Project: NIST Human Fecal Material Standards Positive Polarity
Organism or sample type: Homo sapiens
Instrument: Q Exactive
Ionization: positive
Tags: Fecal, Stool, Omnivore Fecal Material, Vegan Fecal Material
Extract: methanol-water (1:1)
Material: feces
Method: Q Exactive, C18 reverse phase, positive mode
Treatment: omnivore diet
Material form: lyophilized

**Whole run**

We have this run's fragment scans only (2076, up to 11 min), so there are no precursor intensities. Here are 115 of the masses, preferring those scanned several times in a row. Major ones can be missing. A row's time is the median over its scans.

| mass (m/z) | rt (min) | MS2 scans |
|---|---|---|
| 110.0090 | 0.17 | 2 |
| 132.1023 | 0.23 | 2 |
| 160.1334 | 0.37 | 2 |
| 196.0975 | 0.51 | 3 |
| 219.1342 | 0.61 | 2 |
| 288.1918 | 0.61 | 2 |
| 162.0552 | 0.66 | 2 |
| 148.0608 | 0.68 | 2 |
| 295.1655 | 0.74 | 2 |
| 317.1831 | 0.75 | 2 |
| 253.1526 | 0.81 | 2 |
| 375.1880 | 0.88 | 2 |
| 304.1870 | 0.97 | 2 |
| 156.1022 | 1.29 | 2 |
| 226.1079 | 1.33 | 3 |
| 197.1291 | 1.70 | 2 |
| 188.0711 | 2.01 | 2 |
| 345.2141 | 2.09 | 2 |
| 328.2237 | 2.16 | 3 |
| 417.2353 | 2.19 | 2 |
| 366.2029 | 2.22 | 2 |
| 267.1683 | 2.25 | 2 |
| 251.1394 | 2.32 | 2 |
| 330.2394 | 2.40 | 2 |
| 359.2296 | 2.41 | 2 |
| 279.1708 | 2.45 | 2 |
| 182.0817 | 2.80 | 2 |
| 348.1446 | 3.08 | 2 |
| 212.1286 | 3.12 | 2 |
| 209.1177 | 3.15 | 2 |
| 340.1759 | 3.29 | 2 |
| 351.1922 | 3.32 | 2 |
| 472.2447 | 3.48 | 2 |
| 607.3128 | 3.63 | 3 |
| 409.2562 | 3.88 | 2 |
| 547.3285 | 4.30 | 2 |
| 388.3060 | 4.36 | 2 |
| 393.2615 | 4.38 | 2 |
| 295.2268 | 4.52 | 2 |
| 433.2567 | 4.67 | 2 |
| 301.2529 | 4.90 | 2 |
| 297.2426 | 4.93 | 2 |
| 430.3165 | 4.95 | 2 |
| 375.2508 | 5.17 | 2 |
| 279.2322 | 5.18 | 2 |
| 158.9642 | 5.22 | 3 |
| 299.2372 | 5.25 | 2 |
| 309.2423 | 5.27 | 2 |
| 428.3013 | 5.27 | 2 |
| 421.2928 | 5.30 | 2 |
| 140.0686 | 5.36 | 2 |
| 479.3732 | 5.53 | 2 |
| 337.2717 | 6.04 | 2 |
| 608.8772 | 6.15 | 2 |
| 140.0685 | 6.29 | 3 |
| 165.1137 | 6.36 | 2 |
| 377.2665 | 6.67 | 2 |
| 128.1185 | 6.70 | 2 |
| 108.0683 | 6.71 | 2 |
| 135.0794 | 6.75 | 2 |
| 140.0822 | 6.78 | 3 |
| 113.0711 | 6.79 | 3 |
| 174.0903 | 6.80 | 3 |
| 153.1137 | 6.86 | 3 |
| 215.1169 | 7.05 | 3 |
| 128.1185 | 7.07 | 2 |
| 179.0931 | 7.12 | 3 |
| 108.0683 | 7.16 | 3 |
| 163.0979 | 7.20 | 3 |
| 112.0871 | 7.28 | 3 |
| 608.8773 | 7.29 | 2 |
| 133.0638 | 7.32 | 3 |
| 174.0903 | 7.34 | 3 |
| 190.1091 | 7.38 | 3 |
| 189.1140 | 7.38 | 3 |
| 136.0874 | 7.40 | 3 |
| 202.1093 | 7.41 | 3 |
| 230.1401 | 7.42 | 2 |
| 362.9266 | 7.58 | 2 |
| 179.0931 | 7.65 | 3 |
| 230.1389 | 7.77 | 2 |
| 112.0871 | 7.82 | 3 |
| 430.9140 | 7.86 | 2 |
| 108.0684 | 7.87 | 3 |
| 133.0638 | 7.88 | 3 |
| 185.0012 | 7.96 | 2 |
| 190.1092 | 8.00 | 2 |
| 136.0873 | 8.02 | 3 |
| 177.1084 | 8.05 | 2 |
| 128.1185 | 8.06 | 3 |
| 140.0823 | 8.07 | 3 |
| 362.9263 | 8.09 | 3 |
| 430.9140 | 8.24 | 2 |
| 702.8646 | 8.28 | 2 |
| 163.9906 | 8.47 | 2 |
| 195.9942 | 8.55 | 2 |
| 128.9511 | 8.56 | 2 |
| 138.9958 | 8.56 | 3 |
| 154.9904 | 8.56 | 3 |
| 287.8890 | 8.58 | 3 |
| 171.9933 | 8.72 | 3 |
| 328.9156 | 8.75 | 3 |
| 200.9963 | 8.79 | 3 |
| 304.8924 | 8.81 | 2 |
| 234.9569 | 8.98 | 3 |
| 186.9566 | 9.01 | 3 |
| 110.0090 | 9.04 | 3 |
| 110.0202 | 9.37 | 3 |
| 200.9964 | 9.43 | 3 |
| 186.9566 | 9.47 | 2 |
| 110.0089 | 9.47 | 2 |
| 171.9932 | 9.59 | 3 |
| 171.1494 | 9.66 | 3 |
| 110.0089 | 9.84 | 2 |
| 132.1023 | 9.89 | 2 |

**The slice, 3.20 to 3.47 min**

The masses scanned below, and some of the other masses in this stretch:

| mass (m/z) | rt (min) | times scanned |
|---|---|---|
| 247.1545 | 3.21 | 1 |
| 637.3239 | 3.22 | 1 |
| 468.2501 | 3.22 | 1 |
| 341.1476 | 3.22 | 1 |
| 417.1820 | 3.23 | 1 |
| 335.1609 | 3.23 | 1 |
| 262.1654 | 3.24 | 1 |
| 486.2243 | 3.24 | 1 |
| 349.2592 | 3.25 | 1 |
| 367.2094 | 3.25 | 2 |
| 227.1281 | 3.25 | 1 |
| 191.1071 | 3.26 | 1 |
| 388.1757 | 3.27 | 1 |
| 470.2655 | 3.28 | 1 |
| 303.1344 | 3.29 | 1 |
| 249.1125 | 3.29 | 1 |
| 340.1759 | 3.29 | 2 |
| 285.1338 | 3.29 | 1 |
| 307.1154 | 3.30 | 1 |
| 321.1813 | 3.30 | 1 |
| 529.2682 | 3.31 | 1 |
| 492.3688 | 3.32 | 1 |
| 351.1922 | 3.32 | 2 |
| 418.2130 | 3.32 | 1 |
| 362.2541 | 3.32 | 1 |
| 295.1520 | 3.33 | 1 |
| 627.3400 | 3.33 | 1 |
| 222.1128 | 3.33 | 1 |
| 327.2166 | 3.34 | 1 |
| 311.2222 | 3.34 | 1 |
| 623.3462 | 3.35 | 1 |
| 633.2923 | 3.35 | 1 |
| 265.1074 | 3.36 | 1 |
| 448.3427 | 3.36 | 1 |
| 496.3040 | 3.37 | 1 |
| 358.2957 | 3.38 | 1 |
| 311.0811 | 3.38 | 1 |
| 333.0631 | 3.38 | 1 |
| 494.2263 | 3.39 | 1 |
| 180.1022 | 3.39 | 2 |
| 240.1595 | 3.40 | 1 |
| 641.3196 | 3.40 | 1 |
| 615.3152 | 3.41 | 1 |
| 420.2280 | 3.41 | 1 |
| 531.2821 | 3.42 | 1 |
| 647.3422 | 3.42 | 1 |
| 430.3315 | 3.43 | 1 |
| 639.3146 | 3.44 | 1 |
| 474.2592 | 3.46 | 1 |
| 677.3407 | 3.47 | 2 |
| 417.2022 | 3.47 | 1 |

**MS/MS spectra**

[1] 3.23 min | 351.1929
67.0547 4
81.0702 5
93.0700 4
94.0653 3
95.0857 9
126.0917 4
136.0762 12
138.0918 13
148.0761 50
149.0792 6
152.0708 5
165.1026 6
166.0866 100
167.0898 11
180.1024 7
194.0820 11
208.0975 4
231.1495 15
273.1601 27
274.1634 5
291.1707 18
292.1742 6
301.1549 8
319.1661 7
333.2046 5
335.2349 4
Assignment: Fragment formulas: 291.1707 C16H23N2O3+, 273.1601 C16H21N2O2+, 166.0866 C9H12NO2+, 148.0761 C9H10NO+. Ion formula probably C18H27N2O5+. Estimated probability 0.64.

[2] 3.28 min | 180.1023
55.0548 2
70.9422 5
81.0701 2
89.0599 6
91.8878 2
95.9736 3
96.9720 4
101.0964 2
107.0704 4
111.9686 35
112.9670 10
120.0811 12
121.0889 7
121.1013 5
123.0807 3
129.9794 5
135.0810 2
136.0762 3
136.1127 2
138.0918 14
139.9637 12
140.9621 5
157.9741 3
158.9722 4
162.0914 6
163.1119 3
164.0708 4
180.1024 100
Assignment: Mass differences fit H2O to 162.0914, C2H2O to 138.0918, C2H4O2 to 120.0811. The ion is C10H14NO2+.

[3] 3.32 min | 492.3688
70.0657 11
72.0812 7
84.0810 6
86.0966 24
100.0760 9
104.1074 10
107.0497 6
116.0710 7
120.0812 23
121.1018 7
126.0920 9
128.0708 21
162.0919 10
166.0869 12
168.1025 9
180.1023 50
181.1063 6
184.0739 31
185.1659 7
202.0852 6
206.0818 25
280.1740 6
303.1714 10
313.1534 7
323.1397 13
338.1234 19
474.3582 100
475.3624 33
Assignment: Mass differences fit H2O to 474.3582. By mass alone: 166.0869 C9H12NO2+, 128.0708 C6H10NO2+, 120.0812 C8H10N+, 86.0966 C5H12N+, 70.0657 C4H8N+. Possible markers: 120.0812 (phenylalanine immonium).

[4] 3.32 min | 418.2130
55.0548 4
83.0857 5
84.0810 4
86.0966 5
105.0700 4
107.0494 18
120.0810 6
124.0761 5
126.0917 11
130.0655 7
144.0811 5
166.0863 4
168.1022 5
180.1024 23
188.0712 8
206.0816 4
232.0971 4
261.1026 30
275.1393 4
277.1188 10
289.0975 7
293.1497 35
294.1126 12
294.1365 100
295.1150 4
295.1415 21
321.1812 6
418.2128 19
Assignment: By mass alone: 144.0811 C10H10N+, 130.0655 C9H8N+, 126.0917 C7H12NO+, 120.0810 C8H10N+, 107.0494 C7H7O+.

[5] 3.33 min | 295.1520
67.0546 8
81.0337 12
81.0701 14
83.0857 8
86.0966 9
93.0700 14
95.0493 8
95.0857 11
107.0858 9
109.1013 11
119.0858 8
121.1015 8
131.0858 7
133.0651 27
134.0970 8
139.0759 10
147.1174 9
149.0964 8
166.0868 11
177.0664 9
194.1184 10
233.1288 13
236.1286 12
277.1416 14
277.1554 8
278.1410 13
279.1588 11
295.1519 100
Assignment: Mass differences fit H2O to 277.1416. By mass alone: 109.1013 C8H13+, 95.0857 C7H11+, 93.0700 C7H9+, 81.0701 C6H9+, 81.0337 C5H5O+.

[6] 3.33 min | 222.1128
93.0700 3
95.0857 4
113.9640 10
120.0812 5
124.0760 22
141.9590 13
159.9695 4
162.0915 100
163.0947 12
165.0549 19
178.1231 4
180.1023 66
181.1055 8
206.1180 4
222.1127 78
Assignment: Fragment formulas: 180.1023 C10H14NO2+, 162.0915 C10H12NO+, 124.0760 C7H10NO+. The ion is C12H16NO3+. Estimated probability 0.96.

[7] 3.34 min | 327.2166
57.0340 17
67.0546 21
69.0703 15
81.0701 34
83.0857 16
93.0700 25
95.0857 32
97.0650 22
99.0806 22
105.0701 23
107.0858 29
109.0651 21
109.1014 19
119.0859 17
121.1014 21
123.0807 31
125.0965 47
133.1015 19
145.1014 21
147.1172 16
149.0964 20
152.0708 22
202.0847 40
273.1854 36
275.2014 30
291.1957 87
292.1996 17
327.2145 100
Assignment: Mass differences fit 2 H2O to 291.1957, 3 H2O to 273.1854. By mass alone: 125.0965 C8H13O+, 123.0807 C8H11O+, 107.0858 C8H11+, 95.0857 C7H11+, 81.0701 C6H9+.

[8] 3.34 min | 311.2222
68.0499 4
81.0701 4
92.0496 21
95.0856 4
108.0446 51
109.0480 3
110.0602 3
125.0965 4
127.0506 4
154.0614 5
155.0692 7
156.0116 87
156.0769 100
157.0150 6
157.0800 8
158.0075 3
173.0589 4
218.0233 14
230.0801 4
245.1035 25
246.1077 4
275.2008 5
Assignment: The ion is C18H31O4+. A better scan would help confirm this.

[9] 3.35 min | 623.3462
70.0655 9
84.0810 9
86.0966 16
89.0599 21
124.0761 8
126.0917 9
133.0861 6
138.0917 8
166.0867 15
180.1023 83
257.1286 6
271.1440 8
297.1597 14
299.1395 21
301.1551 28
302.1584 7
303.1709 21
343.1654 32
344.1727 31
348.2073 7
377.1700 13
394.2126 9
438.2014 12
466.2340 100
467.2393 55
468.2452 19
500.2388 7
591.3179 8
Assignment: By mass alone: 126.0917 C7H12NO+, 89.0599 C4H9O2+, 86.0966 C5H12N+, 84.0810 C5H10N+, 70.0655 C4H8N+. Possible markers: 89.0599 (polyethylene glycol unit), 86.0966 (leucine or isoleucine immonium).

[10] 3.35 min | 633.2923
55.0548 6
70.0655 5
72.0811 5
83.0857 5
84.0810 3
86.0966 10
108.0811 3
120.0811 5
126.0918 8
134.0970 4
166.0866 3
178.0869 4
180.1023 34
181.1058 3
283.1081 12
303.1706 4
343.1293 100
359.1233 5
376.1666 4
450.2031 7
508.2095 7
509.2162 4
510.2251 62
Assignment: Fragment formulas: 510.2251 C27H32N3O7+, 343.1293 C18H19N2O5+, 180.1023 C10H14NO2+. Ion C34H41N4O8+, likely [M+H]+ of C34H40N4O8; structure open. Estimated probability 0.96. Class: Tetrapyrroles and derivatives.

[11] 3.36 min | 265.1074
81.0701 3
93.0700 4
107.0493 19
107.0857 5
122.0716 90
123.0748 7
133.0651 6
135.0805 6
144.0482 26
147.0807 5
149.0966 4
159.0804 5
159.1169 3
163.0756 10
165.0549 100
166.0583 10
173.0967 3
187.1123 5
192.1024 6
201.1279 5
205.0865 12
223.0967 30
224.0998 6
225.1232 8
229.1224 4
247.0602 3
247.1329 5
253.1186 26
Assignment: Mass differences fit C2H2O to 223.0967, C2H4O2 to 205.0865. Assigned product ions: 223.0967 C12H15O4+, 205.0865 C12H13O3+, 165.0549 C9H9O3+, 107.0493 C7H7O+. Ion formula probably C14H17O5+. Estimated probability 0.56.

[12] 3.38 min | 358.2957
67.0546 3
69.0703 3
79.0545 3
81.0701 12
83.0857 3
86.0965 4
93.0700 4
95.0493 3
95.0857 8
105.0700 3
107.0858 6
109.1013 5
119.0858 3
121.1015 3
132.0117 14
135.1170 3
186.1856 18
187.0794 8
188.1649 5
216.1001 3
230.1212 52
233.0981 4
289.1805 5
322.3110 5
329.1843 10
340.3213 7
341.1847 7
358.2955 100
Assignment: By mass alone: 109.1013 C8H13+, 107.0858 C8H11+, 95.0857 C7H11+, 86.0965 C5H12N+, 81.0701 C6H9+.

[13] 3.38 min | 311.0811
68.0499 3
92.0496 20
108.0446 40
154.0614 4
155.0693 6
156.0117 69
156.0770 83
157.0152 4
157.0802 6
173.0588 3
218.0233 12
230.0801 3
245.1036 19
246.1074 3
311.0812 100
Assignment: Fragment formulas: 156.0770 C6H10N3O2+, 156.0117 C6H6NO2S+, 108.0446 C6H6NO+. Level 2: Sulfadimethoxine | C12H14N4O4S | [M+H]+ | COc1cc(NS(=O)(=O)c2ccc(N)cc2)nc(OC)n1 The spectrum does not separate it from Sulfadoxine (COc1ncnc(NS(=O)(=O)c2ccc(N)cc2)c1OC). Belongs to Benzenoids / Benzene and substituted derivatives.

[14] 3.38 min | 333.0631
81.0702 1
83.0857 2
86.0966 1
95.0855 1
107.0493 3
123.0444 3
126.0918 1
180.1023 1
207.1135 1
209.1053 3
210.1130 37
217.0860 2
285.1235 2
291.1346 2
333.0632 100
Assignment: Appears at about the same time as scan 13, and the two masses fit one molecule, C12H14N4O4S, as [M+H]+ there and [M+Na]+ here. The ion is then C12H14N4NaO4S+.

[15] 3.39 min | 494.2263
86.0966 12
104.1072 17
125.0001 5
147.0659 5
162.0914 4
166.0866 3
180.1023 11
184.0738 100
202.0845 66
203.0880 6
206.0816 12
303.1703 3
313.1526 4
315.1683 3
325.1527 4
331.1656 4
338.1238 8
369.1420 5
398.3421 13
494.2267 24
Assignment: By mass alone: 104.1072 C5H14NO+, 86.0966 C5H12N+. Possible markers: 104.1072 (choline). Ranked ion formulas (unconfirmed): C25H33N3NaO6+ 0.08.

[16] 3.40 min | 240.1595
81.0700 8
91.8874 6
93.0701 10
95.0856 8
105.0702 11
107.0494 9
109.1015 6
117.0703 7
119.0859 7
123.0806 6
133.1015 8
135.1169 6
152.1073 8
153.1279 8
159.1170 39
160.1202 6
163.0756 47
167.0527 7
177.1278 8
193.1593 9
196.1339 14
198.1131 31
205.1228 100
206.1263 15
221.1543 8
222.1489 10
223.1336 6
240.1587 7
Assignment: Assigned ions: 205.1228 C13H17O2+, 198.1131 C10H16NO3+, 163.0756 C10H11O2+, 159.1170 C12H15+. The ion is C13H22NO3+. Estimated probability 1.00.

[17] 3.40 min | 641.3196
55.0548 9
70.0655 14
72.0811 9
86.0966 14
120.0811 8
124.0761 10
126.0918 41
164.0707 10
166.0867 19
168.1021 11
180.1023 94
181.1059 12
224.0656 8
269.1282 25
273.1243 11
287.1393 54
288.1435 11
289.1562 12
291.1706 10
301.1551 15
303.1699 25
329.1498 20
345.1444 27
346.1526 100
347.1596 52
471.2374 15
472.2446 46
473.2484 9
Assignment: By mass alone: 126.0918 C7H12NO+, 124.0761 C7H10NO+, 86.0966 C5H12N+, 70.0655 C4H8N+, 55.0548 C4H7+.

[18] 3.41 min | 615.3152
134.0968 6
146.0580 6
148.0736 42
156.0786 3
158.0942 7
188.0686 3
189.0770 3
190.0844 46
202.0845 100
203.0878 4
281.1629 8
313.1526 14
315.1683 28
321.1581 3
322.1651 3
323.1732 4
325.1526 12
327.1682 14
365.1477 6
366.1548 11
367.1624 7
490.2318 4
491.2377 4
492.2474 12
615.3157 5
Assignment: Fragments: 315.1683 C16H24N2NaO3+, 202.0845 C10H13NNaO2+, 190.0844 C9H13NNaO2+, 148.0736 C7H11NNaO+. Tentatively Urobilinogen, CCC1=C(C)C(Cc2[nH]c(Cc3[nH]c(CC4NC(=O)C(C)=C4CC)c(C)c3CCC(=O)O)c(CCC(=O)O)c2C)NC1=O (C33H44N4O6, [M+Na]+). Estimated probability 0.63. Class: Tetrapyrroles and derivatives.
Structure candidates for C33H44N4O6 [M+Na]+, most likely first:
- Urobilinogen, CCC1=C(C)C(Cc2[nH]c(Cc3[nH]c(CC4NC(=O)C(C)=C4CC)c(C)c3CCC(=O)O)c(CCC(=O)O)c2C)NC1=O: 0.63
- CCC1=C(C)C(Cc2[nH]c(Cc3[nH]c(CC4NC(=O)C(CC)=C4C)c(C)c3CCC(=O)O)c(CCC(=O)O)c2C)NC1=O: 0.04
- other: 0.33

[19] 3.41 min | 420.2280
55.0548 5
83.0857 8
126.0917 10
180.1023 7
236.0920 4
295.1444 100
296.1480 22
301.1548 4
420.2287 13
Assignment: Fragment formulas: 295.1444 C18H19N2O2+, 126.0917 C7H12NO+, 83.0857 C6H11+. Ion formula probably C25H30N3O3+. Estimated probability 0.71.

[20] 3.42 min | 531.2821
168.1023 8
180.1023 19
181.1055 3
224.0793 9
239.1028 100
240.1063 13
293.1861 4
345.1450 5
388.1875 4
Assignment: Ranked ion formulas (unconfirmed): C27H39N4O7+ 0.21.

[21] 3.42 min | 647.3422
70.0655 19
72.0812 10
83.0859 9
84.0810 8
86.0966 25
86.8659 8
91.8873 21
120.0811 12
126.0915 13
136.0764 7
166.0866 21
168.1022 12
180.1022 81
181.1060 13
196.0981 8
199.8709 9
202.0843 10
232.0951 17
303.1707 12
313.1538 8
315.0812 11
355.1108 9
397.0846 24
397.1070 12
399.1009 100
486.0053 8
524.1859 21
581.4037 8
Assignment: Ion C34H48N4NaO7+, likely [M+Na]+ of C34H48N4O7; structure open. A better scan would help confirm this. Estimated probability 0.75.

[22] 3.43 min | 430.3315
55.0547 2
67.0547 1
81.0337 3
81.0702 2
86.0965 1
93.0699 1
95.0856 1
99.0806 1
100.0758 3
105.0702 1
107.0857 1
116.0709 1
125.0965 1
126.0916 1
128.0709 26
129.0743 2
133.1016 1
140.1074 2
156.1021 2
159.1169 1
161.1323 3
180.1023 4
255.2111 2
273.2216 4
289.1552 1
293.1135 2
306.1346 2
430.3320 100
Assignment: Fragments: 273.2216 C19H29O+, 180.1023 C10H14NO2+, 161.1323 C12H17+, 128.0709 C6H10NO2+. Ion C27H44NO3+, likely [M+H]+ of C27H43NO3; structure open. Estimated probability 0.88.

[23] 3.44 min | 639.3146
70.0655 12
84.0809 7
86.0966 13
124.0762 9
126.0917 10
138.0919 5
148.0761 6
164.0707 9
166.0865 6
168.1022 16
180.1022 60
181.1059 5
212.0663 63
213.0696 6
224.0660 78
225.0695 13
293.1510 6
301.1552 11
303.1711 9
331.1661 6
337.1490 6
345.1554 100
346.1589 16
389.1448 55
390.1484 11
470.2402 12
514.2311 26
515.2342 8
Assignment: By mass alone: 126.0917 C7H12NO+, 124.0762 C7H10NO+, 86.0966 C5H12N+, 84.0809 C5H10N+, 70.0655 C4H8N+.

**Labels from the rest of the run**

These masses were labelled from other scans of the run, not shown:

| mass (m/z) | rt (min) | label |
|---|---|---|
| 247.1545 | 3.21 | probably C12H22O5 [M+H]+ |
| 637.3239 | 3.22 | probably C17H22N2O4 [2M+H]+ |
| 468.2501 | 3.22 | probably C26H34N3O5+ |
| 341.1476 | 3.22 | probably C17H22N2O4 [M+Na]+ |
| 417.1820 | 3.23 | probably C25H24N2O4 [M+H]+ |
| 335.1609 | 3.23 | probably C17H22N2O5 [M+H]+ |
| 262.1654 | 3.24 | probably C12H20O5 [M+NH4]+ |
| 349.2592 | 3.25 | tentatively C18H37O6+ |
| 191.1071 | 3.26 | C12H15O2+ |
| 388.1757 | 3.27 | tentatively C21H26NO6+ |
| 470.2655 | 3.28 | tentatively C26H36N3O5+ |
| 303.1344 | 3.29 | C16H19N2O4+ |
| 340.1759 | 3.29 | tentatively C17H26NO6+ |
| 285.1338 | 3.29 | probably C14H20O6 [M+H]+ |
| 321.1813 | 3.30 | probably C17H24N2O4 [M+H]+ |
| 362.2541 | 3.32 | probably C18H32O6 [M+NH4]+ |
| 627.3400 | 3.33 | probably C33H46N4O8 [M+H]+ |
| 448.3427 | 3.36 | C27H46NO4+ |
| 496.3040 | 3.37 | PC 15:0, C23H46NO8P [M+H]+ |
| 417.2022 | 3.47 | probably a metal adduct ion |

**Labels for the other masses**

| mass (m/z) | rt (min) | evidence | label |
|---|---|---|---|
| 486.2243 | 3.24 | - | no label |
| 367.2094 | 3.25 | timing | probably [M+Na]+ of the molecule that gives 362.2541 (C18H32O6) |
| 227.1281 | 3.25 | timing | probably [M+H-H2O]+ of the molecule that gives 262.1654 (C12H20O5) |
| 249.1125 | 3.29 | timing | probably [M+H-2H2O]+ of the molecule that gives 285.1338 (C14H20O6) |
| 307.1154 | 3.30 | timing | probably [M+Na]+ of the molecule that gives 285.1338 (C14H20O6) |
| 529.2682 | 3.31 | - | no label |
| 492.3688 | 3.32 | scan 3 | no label |
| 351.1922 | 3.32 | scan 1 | tentatively C18H27N2O5+ |
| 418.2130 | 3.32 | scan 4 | no label |
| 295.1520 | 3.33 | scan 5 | no label |
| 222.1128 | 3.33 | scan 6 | C12H16NO3+ |
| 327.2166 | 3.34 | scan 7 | no label |
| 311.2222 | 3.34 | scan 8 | probably C18H31O4+ |
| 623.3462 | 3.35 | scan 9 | no label |
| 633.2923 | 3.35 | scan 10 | probably C34H40N4O8 [M+H]+ |
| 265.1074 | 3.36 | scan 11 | tentatively C14H17O5+ |
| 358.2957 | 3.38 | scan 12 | no label |
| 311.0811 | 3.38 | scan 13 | putatively Sulfadimethoxine or an isomer, C12H14N4O4S [M+H]+, often an added standard |
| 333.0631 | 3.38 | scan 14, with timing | probably [M+Na]+ of the molecule that gives 311.0811 (putatively Sulfadimethoxine or an isomer), often an added standard |
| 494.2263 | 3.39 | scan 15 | no label |
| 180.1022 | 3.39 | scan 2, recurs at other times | probably C10H14NO2+ (perhaps background, or a peak's tail) |
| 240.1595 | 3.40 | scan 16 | C13H22NO3+ |
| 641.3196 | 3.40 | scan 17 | no label |
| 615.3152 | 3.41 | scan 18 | tentatively Urobilinogen, C33H44N4O6 [M+Na]+ |
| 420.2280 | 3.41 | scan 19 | tentatively C25H30N3O3+ |
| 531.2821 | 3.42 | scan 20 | no label |
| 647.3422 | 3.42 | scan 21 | probably C34H48N4O7 [M+Na]+ |
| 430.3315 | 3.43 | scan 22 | probably C27H43NO3 [M+H]+ |
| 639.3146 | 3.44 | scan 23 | no label |
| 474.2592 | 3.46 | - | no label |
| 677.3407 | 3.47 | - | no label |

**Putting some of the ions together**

- At 3.24 min, 2 masses probably come from one molecule, C12H20O5: 262.1654 [M+NH4]+ and 227.1281 [M+H-H2O]+.
- At 3.29 min, 3 masses probably come from one molecule, C14H20O6: 285.1338 [M+H]+, 307.1154 [M+Na]+ and 249.1125 [M+H-2H2O]+.
- At 3.32 min, 2 masses probably come from one molecule, C18H32O6: 362.2541 [M+NH4]+ and 367.2094 [M+Na]+.
- At 3.38 min, 2 masses probably come from one molecule, putatively Sulfadimethoxine or an isomer (C12H14N4O4S), often an added standard: 311.0811 [M+H]+ and 333.0631 [M+Na]+.